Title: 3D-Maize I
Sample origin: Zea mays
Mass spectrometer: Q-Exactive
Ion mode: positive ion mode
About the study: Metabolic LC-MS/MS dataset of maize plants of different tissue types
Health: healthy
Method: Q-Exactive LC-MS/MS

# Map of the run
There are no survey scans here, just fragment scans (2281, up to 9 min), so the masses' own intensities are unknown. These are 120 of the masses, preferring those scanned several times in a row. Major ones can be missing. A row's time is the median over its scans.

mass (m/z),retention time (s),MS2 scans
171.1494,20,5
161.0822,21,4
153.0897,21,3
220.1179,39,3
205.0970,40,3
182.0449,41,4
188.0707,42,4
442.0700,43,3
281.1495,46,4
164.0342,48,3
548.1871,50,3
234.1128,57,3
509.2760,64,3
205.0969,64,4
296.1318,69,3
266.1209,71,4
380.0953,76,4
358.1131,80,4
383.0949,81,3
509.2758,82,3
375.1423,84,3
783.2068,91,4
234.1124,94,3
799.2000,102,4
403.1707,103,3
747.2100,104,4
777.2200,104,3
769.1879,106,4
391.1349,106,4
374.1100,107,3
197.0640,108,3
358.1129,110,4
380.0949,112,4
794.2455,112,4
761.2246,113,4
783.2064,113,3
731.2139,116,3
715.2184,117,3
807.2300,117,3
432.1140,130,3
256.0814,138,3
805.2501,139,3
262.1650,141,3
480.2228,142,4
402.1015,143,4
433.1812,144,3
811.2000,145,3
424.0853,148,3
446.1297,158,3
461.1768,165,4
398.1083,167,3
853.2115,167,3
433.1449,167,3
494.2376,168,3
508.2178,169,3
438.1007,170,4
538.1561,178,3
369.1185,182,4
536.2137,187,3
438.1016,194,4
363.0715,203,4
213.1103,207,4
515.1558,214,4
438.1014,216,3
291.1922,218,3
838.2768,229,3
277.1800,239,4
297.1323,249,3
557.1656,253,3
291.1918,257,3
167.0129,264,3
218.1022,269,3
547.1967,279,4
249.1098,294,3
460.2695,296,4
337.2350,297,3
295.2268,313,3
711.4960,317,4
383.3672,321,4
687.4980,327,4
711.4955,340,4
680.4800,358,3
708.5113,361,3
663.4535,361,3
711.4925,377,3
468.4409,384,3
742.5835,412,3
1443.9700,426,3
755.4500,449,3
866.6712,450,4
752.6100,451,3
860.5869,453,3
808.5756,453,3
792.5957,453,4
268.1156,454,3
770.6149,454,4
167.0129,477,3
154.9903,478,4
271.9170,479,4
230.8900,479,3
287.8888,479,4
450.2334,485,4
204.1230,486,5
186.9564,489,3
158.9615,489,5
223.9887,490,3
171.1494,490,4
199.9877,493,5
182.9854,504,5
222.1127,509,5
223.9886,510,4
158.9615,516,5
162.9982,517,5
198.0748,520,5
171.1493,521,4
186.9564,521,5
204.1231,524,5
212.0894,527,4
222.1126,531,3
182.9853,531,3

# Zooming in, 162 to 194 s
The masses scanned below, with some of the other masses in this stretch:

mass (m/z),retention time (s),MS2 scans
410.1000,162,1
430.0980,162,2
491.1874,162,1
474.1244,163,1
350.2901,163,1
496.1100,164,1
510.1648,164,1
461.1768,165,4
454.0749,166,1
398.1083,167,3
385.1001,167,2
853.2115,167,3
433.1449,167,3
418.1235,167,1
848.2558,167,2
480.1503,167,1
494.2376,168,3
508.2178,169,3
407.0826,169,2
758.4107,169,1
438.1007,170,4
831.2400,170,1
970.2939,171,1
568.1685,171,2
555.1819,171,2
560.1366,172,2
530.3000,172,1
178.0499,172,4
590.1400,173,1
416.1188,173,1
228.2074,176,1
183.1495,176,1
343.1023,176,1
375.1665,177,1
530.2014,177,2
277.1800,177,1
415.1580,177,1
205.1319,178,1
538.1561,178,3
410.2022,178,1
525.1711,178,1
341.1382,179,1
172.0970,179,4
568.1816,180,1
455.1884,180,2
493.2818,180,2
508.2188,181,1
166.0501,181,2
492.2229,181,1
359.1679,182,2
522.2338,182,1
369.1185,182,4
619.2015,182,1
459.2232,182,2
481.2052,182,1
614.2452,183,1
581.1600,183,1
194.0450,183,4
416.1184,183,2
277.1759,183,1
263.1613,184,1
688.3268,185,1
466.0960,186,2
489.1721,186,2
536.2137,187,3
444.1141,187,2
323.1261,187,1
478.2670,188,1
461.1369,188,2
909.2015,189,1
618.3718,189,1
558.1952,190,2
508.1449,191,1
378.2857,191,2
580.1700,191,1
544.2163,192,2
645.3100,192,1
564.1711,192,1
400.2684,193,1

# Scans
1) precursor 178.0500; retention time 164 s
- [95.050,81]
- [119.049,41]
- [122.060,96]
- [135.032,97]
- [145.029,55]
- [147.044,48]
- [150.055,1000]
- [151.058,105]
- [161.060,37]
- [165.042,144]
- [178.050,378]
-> The ion is C9H8NO3+. Confidence 1.00.
Peak formulas, by exact mass:
95.050 C6H7O+ loss of C3HNO2
119.049 C8H7O+ loss of CHNO2
122.060 C7H8NO+ loss of C2O2
150.055 C8H8NO2+ loss of CO
165.042 C8H7NO3+•
178.050 C9H8NO3+ precursor

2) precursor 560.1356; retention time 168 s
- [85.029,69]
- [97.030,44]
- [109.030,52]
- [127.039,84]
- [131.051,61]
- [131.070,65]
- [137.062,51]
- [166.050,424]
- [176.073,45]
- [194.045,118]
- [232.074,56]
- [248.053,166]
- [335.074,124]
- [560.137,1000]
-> Best ion formula, uncertain: C24H27NNaO13+. This scan alone may not settle the call. Confidence 0.61.
Peak formulas, by exact mass:
85.029 C4H5O2+
127.039 C6H7O3+
131.070 C6H11O3+
166.050 C8H8NO3+
194.045 C9H8NO4+
232.074 C14H11NNaO+
248.053 C10H11NNaO5+
335.074 C14H16NaO8+
560.137 C24H27NNaO13+ precursor

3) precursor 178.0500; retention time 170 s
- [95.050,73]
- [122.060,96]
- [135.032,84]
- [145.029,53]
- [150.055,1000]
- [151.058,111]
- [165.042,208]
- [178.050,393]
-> Ion C9H8NO3+, likely [M+H]+ of C9H7NO3; structure open. Confidence 0.81.
Peak formulas, by exact mass:
95.050 C6H7O+ loss of C3HNO2
122.060 C7H8NO+ loss of C2O2
150.055 C8H8NO2+ loss of CO
165.042 C8H7NO3+•
178.050 C9H8NO3+ precursor
Candidates for C9H7NO3 [M+H]+, with the chance of each:
5-Methoxyisatin, COc1ccc2c(c1)C(=O)C(=O)N2: 18%
other: 82%

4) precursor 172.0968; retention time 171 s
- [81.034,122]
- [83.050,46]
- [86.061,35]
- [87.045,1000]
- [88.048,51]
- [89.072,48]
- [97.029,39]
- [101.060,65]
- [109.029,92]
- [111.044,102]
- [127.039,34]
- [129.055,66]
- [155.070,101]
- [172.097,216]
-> The ion is C8H14NO3+. Confidence 0.99.
Peak formulas, by exact mass:
81.034 C5H5O+ loss of C3H9NO2
83.050 C5H7O+ loss of C3H7NO2
87.045 C4H7O2+ loss of C4H7NO
101.060 C5H9O2+ loss of C3H5NO
109.029 C6H5O2+
111.044 C6H7O2+ loss of C2H7NO
129.055 C6H9O3+ loss of C2H5N
155.070 C8H11O3+ loss of NH3
172.097 C8H14NO3+ precursor

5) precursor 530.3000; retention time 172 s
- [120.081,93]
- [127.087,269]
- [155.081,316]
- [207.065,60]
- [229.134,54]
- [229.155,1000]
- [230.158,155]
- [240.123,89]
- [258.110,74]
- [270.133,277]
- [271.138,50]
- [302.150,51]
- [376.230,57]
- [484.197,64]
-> [M+H]+ of C27H39N5O6; a weak lead is CCC(C)C(NC(=O)C1CCCN1C(=O)C(Cc1ccccc1)NC(=O)C1CCCN1C(=O)CN)C(=O)O or something close to it. Confidence 0.52. Likely class: Polypeptides.
Peak formulas, by exact mass:
120.081 C8H10N+
127.087 C6H11N2O+
155.081 C7H11N2O2+
207.065 C11H11O4+
229.134 C14H17N2O+
229.155 C11H21N2O3+
240.123 C12H18NO4+
258.110 C10H16N3O5+
270.133 C13H20NO5+
302.150 C16H20N3O3+
Candidates for C27H39N5O6 [M+H]+, with the chance of each:
CCC(C)C(NC(=O)C1CCCN1C(=O)C(Cc1ccccc1)NC(=O)C1CCCN1C(=O)CN)C(=O)O: 20%
CC(C)CC(NC(=O)C1CCCN1C(=O)C(Cc1ccccc1)NC(=O)C1CCCN1C(=O)CN)C(=O)O: 13%
other: 67%

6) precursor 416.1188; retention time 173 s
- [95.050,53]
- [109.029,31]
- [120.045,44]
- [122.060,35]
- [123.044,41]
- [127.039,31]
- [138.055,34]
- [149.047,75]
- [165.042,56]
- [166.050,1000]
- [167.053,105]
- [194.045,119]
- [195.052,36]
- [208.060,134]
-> Ion C17H22NO11+, likely [M+H]+ of C17H21NO11; structure open. Confidence 0.94.
Peak formulas, by exact mass:
95.050 C6H7O+
120.045 C7H6NO+
123.044 C7H7O2+
166.050 C8H8NO3+
194.045 C9H8NO4+
208.060 C10H10NO4+

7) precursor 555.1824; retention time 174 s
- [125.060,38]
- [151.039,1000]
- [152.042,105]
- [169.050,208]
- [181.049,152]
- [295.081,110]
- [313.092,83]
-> Ion C24H31N2O13+, likely [M+NH4]+ of C24H27NO13; structure open. Confidence 0.99.
Peak formulas, by exact mass:
151.039 C8H7O3+
169.050 C8H9O4+
181.049 C9H9O4+
295.081 C14H15O7+
313.092 C14H17O8+
Candidates for C24H27NO13 [M+NH4]+, with the chance of each:
COc1cc(C(=O)OCC2OC(Oc3ccc(C(=O)NCC(=O)O)cc3OC)C(O)C(O)C2O)ccc1O (in silico): 12%
other: 88%

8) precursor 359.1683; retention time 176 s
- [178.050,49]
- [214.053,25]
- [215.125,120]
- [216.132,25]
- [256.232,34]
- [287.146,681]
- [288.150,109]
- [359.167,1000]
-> Ion C15H28NaO8+, likely [M+Na]+ of C15H28O8; structure open. This ion alone may not settle the call. Confidence 0.78.
Peak formulas, by exact mass:
215.125 C9H20NaO4+
287.146 C12H24NaO6+ loss of C3H4O2
359.167 C15H28NaO8+ precursor

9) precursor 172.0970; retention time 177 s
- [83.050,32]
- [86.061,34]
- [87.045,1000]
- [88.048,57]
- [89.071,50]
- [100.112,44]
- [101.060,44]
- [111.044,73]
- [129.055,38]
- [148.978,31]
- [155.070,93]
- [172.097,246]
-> The ion is C8H14NO3+. Confidence 0.99.
Peak formulas, by exact mass:
87.045 C4H7O2+ loss of C4H7NO
100.112 C6H14N+ loss of C2O3
101.060 C5H9O2+ loss of C3H5NO
111.044 C6H7O2+ loss of C2H7NO
155.070 C8H11O3+ loss of NH3
172.097 C8H14NO3+ precursor

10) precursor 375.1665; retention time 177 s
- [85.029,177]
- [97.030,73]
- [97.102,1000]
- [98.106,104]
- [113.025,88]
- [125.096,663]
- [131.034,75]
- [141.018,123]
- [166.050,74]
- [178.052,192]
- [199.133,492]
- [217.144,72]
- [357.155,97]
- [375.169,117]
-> Tentative formulas, best first: C18H23N4O5+ 0.69. If right, neutral C18H22N4O5, [M+H]+. If C18H23N4O5+: assigned ions: 357.155 C18H21N4O4+, 199.133 C11H19O3+, 166.050 C8H8NO3+, 141.018 C6H5O4+, 131.034 C5H7O4+, 125.096 C8H13O+, 97.102 C7H13+, 85.029 C4H5O2+.

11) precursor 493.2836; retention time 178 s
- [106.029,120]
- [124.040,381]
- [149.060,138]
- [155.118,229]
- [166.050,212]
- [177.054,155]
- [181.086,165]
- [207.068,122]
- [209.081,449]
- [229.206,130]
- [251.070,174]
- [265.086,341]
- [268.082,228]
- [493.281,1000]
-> Best ion formula, uncertain: C28H37N4O4+. This scan alone may not settle the call. Confidence 0.65.
Peak formulas, by exact mass:
106.029 C6H4NO+
124.040 C6H6NO2+
149.060 C9H9O2+
155.118 C8H15N2O+
166.050 C8H8NO3+
177.054 C10H9O3+
181.086 C10H13O3+
207.068 C14H9NO+•
209.081 C11H13O4+
251.070 C16H11O3+
265.086 C17H13O3+
493.281 C28H37N4O4+ precursor
Candidates for C28H36N4O4 [M+H]+, with the chance of each:
O=C1C2c3cc(ccc3OC2c2ccc(O)cc2)C2CC(O)=NCCCN1CCCCNCCCN2: 22%
O=C1CC2NCCCNCCCCN(CCCN1)C(=O)C=Cc1ccc(O)c(c1)Oc1ccc2cc1: 7%
O=C1CC2NCCCNCCCCN(CCCN1)C(=O)C1c3c(cccc32)OC1c1ccc(O)cc1: 7%
O=C1CC2NCCCCNCCCN(CCCN1)C(=O)C1c3cc2ccc3OC1c1ccc(O)cc1: 4%
other: 60%

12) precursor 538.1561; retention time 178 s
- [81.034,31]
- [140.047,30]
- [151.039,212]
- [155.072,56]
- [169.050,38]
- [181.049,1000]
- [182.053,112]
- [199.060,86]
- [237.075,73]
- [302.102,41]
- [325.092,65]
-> The ion is C24H28NO13+. Confidence 0.96.
Peak formulas, by exact mass:
151.039 C8H7O3+
181.049 C9H9O4+
199.060 C9H11O5+
237.075 C12H13O5+
302.102 C16H16NO5+
325.092 C15H17O8+

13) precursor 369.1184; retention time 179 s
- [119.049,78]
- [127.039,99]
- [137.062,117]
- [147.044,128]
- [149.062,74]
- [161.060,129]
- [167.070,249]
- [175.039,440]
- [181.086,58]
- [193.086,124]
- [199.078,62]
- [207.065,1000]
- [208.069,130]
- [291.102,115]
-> Precursor loses C6H10O5 to 207.065, C6H8O6 to 193.086. Small ions: 127.039 C6H7O3+. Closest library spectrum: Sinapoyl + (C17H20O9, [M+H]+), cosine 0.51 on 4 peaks; too weak to name it.

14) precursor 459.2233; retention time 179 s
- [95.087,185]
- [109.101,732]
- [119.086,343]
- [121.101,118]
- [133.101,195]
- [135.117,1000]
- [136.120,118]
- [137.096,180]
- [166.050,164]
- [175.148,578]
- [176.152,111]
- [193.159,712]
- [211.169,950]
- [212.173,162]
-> [M+H]+ of C22H34O10; a weak lead is CC1=CC(=O)CC(C)(C)C1CCC(C)OC1OC(COC(=O)CC(=O)O)C(O)C(O)C1O or something close to it. Confidence 0.68.
Peak formulas, by exact mass:
109.101 C8H13+
119.086 C9H11+
121.101 C9H13+
133.101 C10H13+
135.117 C10H15+
137.096 C9H13O+
175.148 C13H19+
193.159 C13H21O+
211.169 C13H23O2+

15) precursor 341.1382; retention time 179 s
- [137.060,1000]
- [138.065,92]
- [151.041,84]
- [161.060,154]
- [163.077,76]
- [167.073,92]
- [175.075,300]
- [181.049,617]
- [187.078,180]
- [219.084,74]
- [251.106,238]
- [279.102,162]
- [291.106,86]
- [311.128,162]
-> The ion is C20H21O5+. Confidence 1.00.
Peak formulas, by exact mass:
137.060 C8H9O2+
161.060 C10H9O2+
175.075 C11H11O2+
181.049 C9H9O4+
251.106 C17H15O2+ loss of C3H6O3
279.102 C18H15O3+ loss of C2H6O2
311.128 C19H19O4+ loss of CH2O

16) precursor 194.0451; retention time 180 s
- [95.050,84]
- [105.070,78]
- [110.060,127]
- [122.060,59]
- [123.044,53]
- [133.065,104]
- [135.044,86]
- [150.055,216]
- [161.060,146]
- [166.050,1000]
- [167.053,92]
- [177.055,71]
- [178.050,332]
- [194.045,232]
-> The ion is C9H8NO4+. Confidence 0.90.
Peak formulas, by exact mass:
95.050 C6H7O+ loss of C3HNO3
110.060 C6H8NO+ loss of C3O3
122.060 C7H8NO+ loss of C2O3
123.044 C7H7O2+ loss of C2HNO2
135.044 C8H7O2+ loss of CHNO2
150.055 C8H8NO2+ loss of CO2
166.050 C8H8NO3+ loss of CO
194.045 C9H8NO4+ precursor

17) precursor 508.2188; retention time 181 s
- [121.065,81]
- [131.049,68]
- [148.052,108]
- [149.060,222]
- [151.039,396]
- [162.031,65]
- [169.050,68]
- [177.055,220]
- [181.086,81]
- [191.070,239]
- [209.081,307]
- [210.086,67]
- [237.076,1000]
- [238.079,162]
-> Ion C25H34NO10+, likely [M+NH4]+ of C25H30O10; structure open. This scan alone may not settle the call. Confidence 0.70.
Peak formulas, by exact mass:
121.065 C8H9O+
131.049 C9H7O+
148.052 C9H8O2+•
149.060 C9H9O2+
151.039 C8H7O3+
169.050 C8H9O4+
177.055 C10H9O3+
181.086 C10H13O3+
191.070 C11H11O3+
209.081 C11H13O4+
237.076 C12H13O5+

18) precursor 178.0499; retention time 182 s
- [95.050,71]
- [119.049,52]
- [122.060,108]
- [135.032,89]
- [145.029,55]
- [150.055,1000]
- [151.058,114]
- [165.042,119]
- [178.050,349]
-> The ion is C9H8NO3+. May be an in-source fragment. Confidence 1.00.
Peak formulas, by exact mass:
95.050 C6H7O+ loss of C3HNO2
119.049 C8H7O+ loss of CHNO2
122.060 C7H8NO+ loss of C2O2
150.055 C8H8NO2+ loss of CO
165.042 C8H7NO3+•
178.050 C9H8NO3+ precursor

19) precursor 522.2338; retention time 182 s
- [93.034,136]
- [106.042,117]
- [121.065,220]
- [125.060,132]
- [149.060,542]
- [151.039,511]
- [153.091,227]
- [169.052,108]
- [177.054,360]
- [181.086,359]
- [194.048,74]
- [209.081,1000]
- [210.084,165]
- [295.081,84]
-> Ion C26H36NO10+, likely [M+NH4]+ of C26H32O10; structure open. Confidence 0.91.
Peak formulas, by exact mass:
93.034 C6H5O+
106.042 C7H6O+•
121.065 C8H9O+
125.060 C7H9O2+
149.060 C9H9O2+
151.039 C8H7O3+
153.091 C9H13O2+
169.052 C11H7NO+•
177.054 C10H9O3+
181.086 C10H13O3+
209.081 C11H13O4+
295.081 C14H15O7+

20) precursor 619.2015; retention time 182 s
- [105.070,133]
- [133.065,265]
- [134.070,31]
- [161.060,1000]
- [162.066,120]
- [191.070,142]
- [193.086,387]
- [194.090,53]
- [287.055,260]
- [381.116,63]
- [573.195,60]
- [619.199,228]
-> Ion C28H36NaO14+, likely [M+Na]+ of C28H36O14; structure open. Confidence 0.77.
Peak formulas, by exact mass:
105.070 C8H9+
133.065 C9H9O+
161.060 C10H9O2+
191.070 C11H11O3+
193.086 C11H13O3+
381.116 C16H22NaO9+
573.195 C27H34NaO12+ loss of CH2O2
619.199 C28H36NaO14+ precursor

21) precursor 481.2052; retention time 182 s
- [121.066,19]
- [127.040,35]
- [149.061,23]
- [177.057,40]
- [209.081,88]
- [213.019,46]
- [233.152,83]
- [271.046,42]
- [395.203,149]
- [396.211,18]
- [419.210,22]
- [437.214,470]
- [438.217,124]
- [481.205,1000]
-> Comes out with scan 14, and the two masses fit one molecule, C22H34O10, as [M+H]+ there and [M+Na]+ here. The ion is then C22H34NaO10+.
Peak formulas, by exact mass:
127.040 C6H7O3+
209.081 C11H13O4+
233.152 C13H22NaO2+
271.046 C11H11O8+
395.203 C19H32NaO7+ loss of C3H2O3
437.214 C21H34NaO8+ loss of CO2
481.205 C22H34NaO10+ precursor

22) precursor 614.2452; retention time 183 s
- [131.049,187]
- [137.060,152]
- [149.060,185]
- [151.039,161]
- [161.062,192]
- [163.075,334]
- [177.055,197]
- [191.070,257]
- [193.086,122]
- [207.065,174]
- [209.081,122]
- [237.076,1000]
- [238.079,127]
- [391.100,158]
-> Elutes with scan 20, and the two masses fit one molecule, C28H36O14, as [M+Na]+ there and [M+NH4]+ here. So this ion is probably C28H40NO14+.
Peak formulas, by exact mass:
131.049 C9H7O+
137.060 C8H9O2+
149.060 C9H9O2+
151.039 C8H7O3+
163.075 C10H11O2+
177.055 C10H9O3+
191.070 C11H11O3+
193.086 C11H13O3+
207.065 C11H11O4+
209.081 C11H13O4+
237.076 C12H13O5+

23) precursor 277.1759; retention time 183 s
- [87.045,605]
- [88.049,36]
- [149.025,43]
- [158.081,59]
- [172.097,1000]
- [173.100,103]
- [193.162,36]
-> Best ion formula, uncertain: C12H25N2O5+. Confidence 0.90.
Peak formulas, by exact mass:
87.045 C4H7O2+
158.081 C7H12NO3+
172.097 C8H14NO3+

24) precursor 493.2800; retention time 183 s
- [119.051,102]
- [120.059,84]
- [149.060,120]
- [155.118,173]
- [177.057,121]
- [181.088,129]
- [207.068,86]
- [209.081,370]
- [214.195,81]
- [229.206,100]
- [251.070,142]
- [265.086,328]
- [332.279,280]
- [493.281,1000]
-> Ion C28H37N4O4+, likely [M+H]+ of C28H36N4O4; structure open. This scan alone may not settle the call. Confidence 0.76.
Peak formulas, by exact mass:
149.060 C9H9O2+
155.118 C8H15N2O+
177.057 C13H7N+•
181.088 C13H11N+•
207.068 C14H9NO+•
209.081 C11H13O4+
251.070 C16H11O3+
265.086 C17H13O3+
493.281 C28H37N4O4+ precursor
Candidates for C28H36N4O4 [M+H]+, with the chance of each:
O=C1C2c3cc(ccc3OC2c2ccc(O)cc2)C2CC(O)=NCCCN1CCCCNCCCN2: 28%
O=C1CC2NCCCNCCCCN(CCCN1)C(=O)C=Cc1ccc(O)c(c1)Oc1ccc2cc1: 8%
O=C1CC2NCCCNCCCCN(CCCN1)C(=O)C1c3c(cccc32)OC1c1ccc(O)cc1: 4%
other: 60%

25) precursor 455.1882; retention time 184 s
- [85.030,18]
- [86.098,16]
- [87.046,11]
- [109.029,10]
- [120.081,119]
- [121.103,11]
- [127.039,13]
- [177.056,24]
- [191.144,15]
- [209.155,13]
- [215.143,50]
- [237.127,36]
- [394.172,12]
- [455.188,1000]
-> Small ions: 127.039 C6H7O3+, 120.081 C8H10N+, 109.029 C6H5O2+.

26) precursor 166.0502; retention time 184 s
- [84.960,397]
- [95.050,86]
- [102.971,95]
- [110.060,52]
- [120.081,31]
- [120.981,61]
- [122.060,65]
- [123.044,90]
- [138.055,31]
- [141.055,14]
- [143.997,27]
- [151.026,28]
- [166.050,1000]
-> The ion is C8H8NO3+. May be an in-source fragment.

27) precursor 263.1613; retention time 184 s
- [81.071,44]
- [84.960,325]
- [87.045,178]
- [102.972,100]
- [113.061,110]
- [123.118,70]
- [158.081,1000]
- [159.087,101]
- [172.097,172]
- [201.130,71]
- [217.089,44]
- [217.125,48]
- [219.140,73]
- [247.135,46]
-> Best ion formula, uncertain: C11H23N2O5+. Confidence 0.58.
Peak formulas, by exact mass:
81.071 C6H9+
87.045 C4H7O2+
123.118 C9H15+
158.081 C7H12NO3+
172.097 C8H14NO3+ loss of C3H9NO2

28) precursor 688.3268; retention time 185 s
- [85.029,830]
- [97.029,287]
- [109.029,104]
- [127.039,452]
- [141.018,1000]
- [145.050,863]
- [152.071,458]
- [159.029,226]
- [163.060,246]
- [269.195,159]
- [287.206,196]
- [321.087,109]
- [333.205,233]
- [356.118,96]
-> Small ions: 109.029 C6H5O2+, 97.029 C5H5O2+, 85.029 C4H5O2+.

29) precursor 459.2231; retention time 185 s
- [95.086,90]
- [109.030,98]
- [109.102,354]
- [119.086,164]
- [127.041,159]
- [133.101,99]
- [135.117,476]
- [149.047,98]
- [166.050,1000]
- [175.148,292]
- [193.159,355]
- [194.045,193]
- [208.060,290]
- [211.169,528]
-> Ion C22H35O10+, likely [M+H]+ of C22H34O10; structure open. This scan alone may not settle the call. Confidence 0.87.
Peak formulas, by exact mass:
95.086 C7H11+
109.102 C8H13+
119.086 C9H11+
133.101 C10H13+
135.117 C10H15+
175.148 C13H19+
193.159 C13H21O+
211.169 C13H23O2+

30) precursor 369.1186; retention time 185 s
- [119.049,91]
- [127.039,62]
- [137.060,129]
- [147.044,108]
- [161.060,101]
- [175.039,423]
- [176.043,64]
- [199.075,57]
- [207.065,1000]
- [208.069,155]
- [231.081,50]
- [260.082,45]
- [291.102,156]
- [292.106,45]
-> The ion is C17H21O9+. Confidence 1.00. Likely class: Cinnamic acids and derivatives.
Peak formulas, by exact mass:
119.049 C8H7O+
127.039 C6H7O3+
137.060 C8H9O2+
147.044 C9H7O2+
161.060 C10H9O2+
175.039 C10H7O3+
199.075 C13H11O2+
207.065 C11H11O4+

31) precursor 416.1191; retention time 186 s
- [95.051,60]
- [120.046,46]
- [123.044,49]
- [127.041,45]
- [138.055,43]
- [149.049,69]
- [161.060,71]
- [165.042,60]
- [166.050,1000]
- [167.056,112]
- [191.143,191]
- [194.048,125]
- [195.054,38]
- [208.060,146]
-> Ion C17H22NO11+, likely [M+H]+ of C17H21NO11; structure open. Confidence 0.92.
Peak formulas, by exact mass:
123.044 C7H7O2+
138.055 C7H8NO2+
161.060 C10H9O2+
166.050 C8H8NO3+
191.143 C13H19O+
208.060 C10H10NO4+

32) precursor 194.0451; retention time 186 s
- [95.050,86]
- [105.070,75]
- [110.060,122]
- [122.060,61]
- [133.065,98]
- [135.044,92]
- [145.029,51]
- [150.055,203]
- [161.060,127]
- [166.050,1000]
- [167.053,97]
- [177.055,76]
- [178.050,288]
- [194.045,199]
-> The ion is C9H8NO4+. Confidence 0.90.
Peak formulas, by exact mass:
95.050 C6H7O+ loss of C3HNO3
110.060 C6H8NO+ loss of C3O3
122.060 C7H8NO+ loss of C2O3
135.044 C8H7O2+ loss of CHNO2
150.055 C8H8NO2+ loss of CO2
166.050 C8H8NO3+ loss of CO
194.045 C9H8NO4+ precursor

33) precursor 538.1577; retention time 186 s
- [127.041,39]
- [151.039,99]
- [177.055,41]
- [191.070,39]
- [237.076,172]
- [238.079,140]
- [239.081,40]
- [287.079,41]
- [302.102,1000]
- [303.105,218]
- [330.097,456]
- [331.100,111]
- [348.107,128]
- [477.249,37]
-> Best ion formula, uncertain: C24H28NO13+. This scan alone may not settle the call. Confidence 0.84.
Peak formulas, by exact mass:
151.039 C8H7O3+
177.055 C10H9O3+
237.076 C12H13O5+
238.079 C19H10+•
302.102 C16H16NO5+
330.097 C17H16NO6+
348.107 C17H18NO7+

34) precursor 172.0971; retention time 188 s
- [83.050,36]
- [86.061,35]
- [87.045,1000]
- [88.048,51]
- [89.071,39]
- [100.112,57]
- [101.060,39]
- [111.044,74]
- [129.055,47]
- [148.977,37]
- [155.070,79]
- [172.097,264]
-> The ion is C8H14NO3+. Confidence 0.99.
Peak formulas, by exact mass:
87.045 C4H7O2+ loss of C4H7NO
100.112 C6H14N+ loss of C2O3
111.044 C6H7O2+ loss of C2H7NO
129.055 C6H9O3+ loss of C2H5N
155.070 C8H11O3+ loss of NH3
172.097 C8H14NO3+ precursor

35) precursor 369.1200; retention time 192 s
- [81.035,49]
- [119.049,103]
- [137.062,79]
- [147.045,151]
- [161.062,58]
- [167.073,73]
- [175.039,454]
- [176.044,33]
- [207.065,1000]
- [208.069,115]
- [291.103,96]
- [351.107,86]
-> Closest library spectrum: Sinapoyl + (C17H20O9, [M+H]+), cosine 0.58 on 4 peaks; too weak to name it.

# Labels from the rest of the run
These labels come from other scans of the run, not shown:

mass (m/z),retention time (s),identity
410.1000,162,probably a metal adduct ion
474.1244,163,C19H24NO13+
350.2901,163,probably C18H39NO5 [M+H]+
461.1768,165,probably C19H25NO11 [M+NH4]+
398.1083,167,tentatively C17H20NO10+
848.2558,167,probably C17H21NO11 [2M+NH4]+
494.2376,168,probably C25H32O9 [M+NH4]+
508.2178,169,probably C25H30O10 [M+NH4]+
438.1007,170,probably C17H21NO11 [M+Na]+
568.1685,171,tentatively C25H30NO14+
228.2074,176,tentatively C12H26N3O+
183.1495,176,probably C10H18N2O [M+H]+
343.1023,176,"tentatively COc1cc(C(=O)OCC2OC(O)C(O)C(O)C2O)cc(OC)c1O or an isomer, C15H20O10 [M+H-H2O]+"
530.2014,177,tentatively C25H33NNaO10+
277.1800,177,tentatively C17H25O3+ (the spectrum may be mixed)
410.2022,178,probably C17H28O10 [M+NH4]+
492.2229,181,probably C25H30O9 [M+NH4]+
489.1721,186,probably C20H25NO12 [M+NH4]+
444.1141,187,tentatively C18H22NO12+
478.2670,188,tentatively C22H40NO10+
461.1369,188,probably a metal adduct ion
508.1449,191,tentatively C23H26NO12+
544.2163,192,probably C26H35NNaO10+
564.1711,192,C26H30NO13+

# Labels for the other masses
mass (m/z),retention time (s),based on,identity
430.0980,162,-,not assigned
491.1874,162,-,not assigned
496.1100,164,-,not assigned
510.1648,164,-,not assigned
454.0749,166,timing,probably [M+K]+ of the molecule that gives 438.1007 (C17H21NO11)
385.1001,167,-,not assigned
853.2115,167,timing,probably [2M+Na]+ of the molecule that gives 438.1007 (C17H21NO11)
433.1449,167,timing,probably [M+NH4]+ of the molecule that gives 438.1007 (C17H21NO11)
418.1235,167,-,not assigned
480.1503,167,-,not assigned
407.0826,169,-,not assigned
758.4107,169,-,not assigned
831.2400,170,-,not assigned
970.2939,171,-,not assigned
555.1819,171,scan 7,probably C24H27NO13 [M+NH4]+
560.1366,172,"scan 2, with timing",probably [M+Na]+ of the molecule that gives 555.1819 (C24H27NO13)
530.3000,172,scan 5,"tentatively CCC(C)C(NC(=O)C1CCCN1C(=O)C(Cc1ccccc1)NC(=O)C1CCCN1C(=O)CN)C(=O)O or an isomer, C27H39N5O6 [M+H]+"
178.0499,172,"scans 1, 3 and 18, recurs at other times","probably C9H7NO3 [M+H]+ (perhaps background, or a peak's tail)"
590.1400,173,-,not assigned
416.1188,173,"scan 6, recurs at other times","probably C17H21NO11 [M+H]+ (perhaps background, or a peak's tail)"
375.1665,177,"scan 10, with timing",probably [M+H-H2O]+ of the molecule that gives 410.2022 (C17H28O10)
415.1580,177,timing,probably [M+Na]+ of the molecule that gives 410.2022 (C17H28O10)
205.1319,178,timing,probably [M+Na]+ of the molecule that gives 183.1495 (C10H18N2O)
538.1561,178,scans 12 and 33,C24H28NO13+
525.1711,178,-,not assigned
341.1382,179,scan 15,C20H21O5+
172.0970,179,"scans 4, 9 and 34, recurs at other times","C8H14NO3+ (perhaps background, or a peak's tail)"
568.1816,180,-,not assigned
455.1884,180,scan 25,not assigned
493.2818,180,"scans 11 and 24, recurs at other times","probably C28H36N4O4 [M+H]+ (perhaps background, or a peak's tail)"
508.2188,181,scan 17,probably C25H30O10 [M+NH4]+
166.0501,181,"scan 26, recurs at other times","probably C8H8NO3+ (perhaps background, or a peak's tail)"
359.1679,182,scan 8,probably C15H28O8 [M+Na]+
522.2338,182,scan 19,probably C26H32O10 [M+NH4]+
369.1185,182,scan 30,C17H21O9+
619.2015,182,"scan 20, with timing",probably [M+Na]+ of the molecule that gives 614.2452 (C28H36O14)
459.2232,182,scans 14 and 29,"tentatively CC1=CC(=O)CC(C)(C)C1CCC(C)OC1OC(COC(=O)CC(=O)O)C(O)C(O)C1O or an isomer, C22H34O10 [M+H]+"
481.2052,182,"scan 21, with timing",probably [M+Na]+ of the molecule that gives 459.2232 (C22H34O10)
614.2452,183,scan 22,probably C28H36O14 [M+NH4]+
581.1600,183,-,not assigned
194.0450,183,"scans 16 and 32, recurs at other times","C9H8NO4+ (perhaps background, or a peak's tail)"
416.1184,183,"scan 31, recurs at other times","probably C17H21NO11 [M+H]+ (perhaps background, or a peak's tail)"
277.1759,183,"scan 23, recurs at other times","tentatively C12H25N2O5+ (perhaps background, or a peak's tail)"
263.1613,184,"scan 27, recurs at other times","tentatively C11H23N2O5+ (perhaps background, or a peak's tail)"
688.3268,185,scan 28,not assigned
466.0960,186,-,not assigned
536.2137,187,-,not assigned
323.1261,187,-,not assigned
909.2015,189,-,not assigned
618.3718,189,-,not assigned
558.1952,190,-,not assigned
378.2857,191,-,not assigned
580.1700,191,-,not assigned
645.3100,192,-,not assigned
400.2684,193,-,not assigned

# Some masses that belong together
- At 170 s, 4 masses probably come from one molecule, C17H21NO11: 438.1007 [M+Na]+, 433.1449 [M+NH4]+, 454.0749 [M+K]+ and 853.2115 [2M+Na]+.
- At 171 s, 2 masses probably come from one molecule, C24H27NO13: 555.1819 [M+NH4]+ and 560.1366 [M+Na]+.
- At 176 s, 2 masses probably come from one molecule, C10H18N2O: 183.1495 [M+H]+ and 205.1319 [M+Na]+.
- At 178 s, 3 masses probably come from one molecule, C17H28O10: 410.2022 [M+NH4]+, 415.1580 [M+Na]+ and 375.1665 [M+H-H2O]+.
- At 182 s, 2 masses probably come from one molecule, tentatively CC1=CC(=O)CC(C)(C)C1CCC(C)OC1OC(COC(=O)CC(=O)O)C(O)C(O)C1O or an isomer (C22H34O10): 459.2232 [M+H]+ and 481.2052 [M+Na]+.
- At 183 s, 2 masses probably come from one molecule, C28H36O14: 614.2452 [M+NH4]+ and 619.2015 [M+Na]+.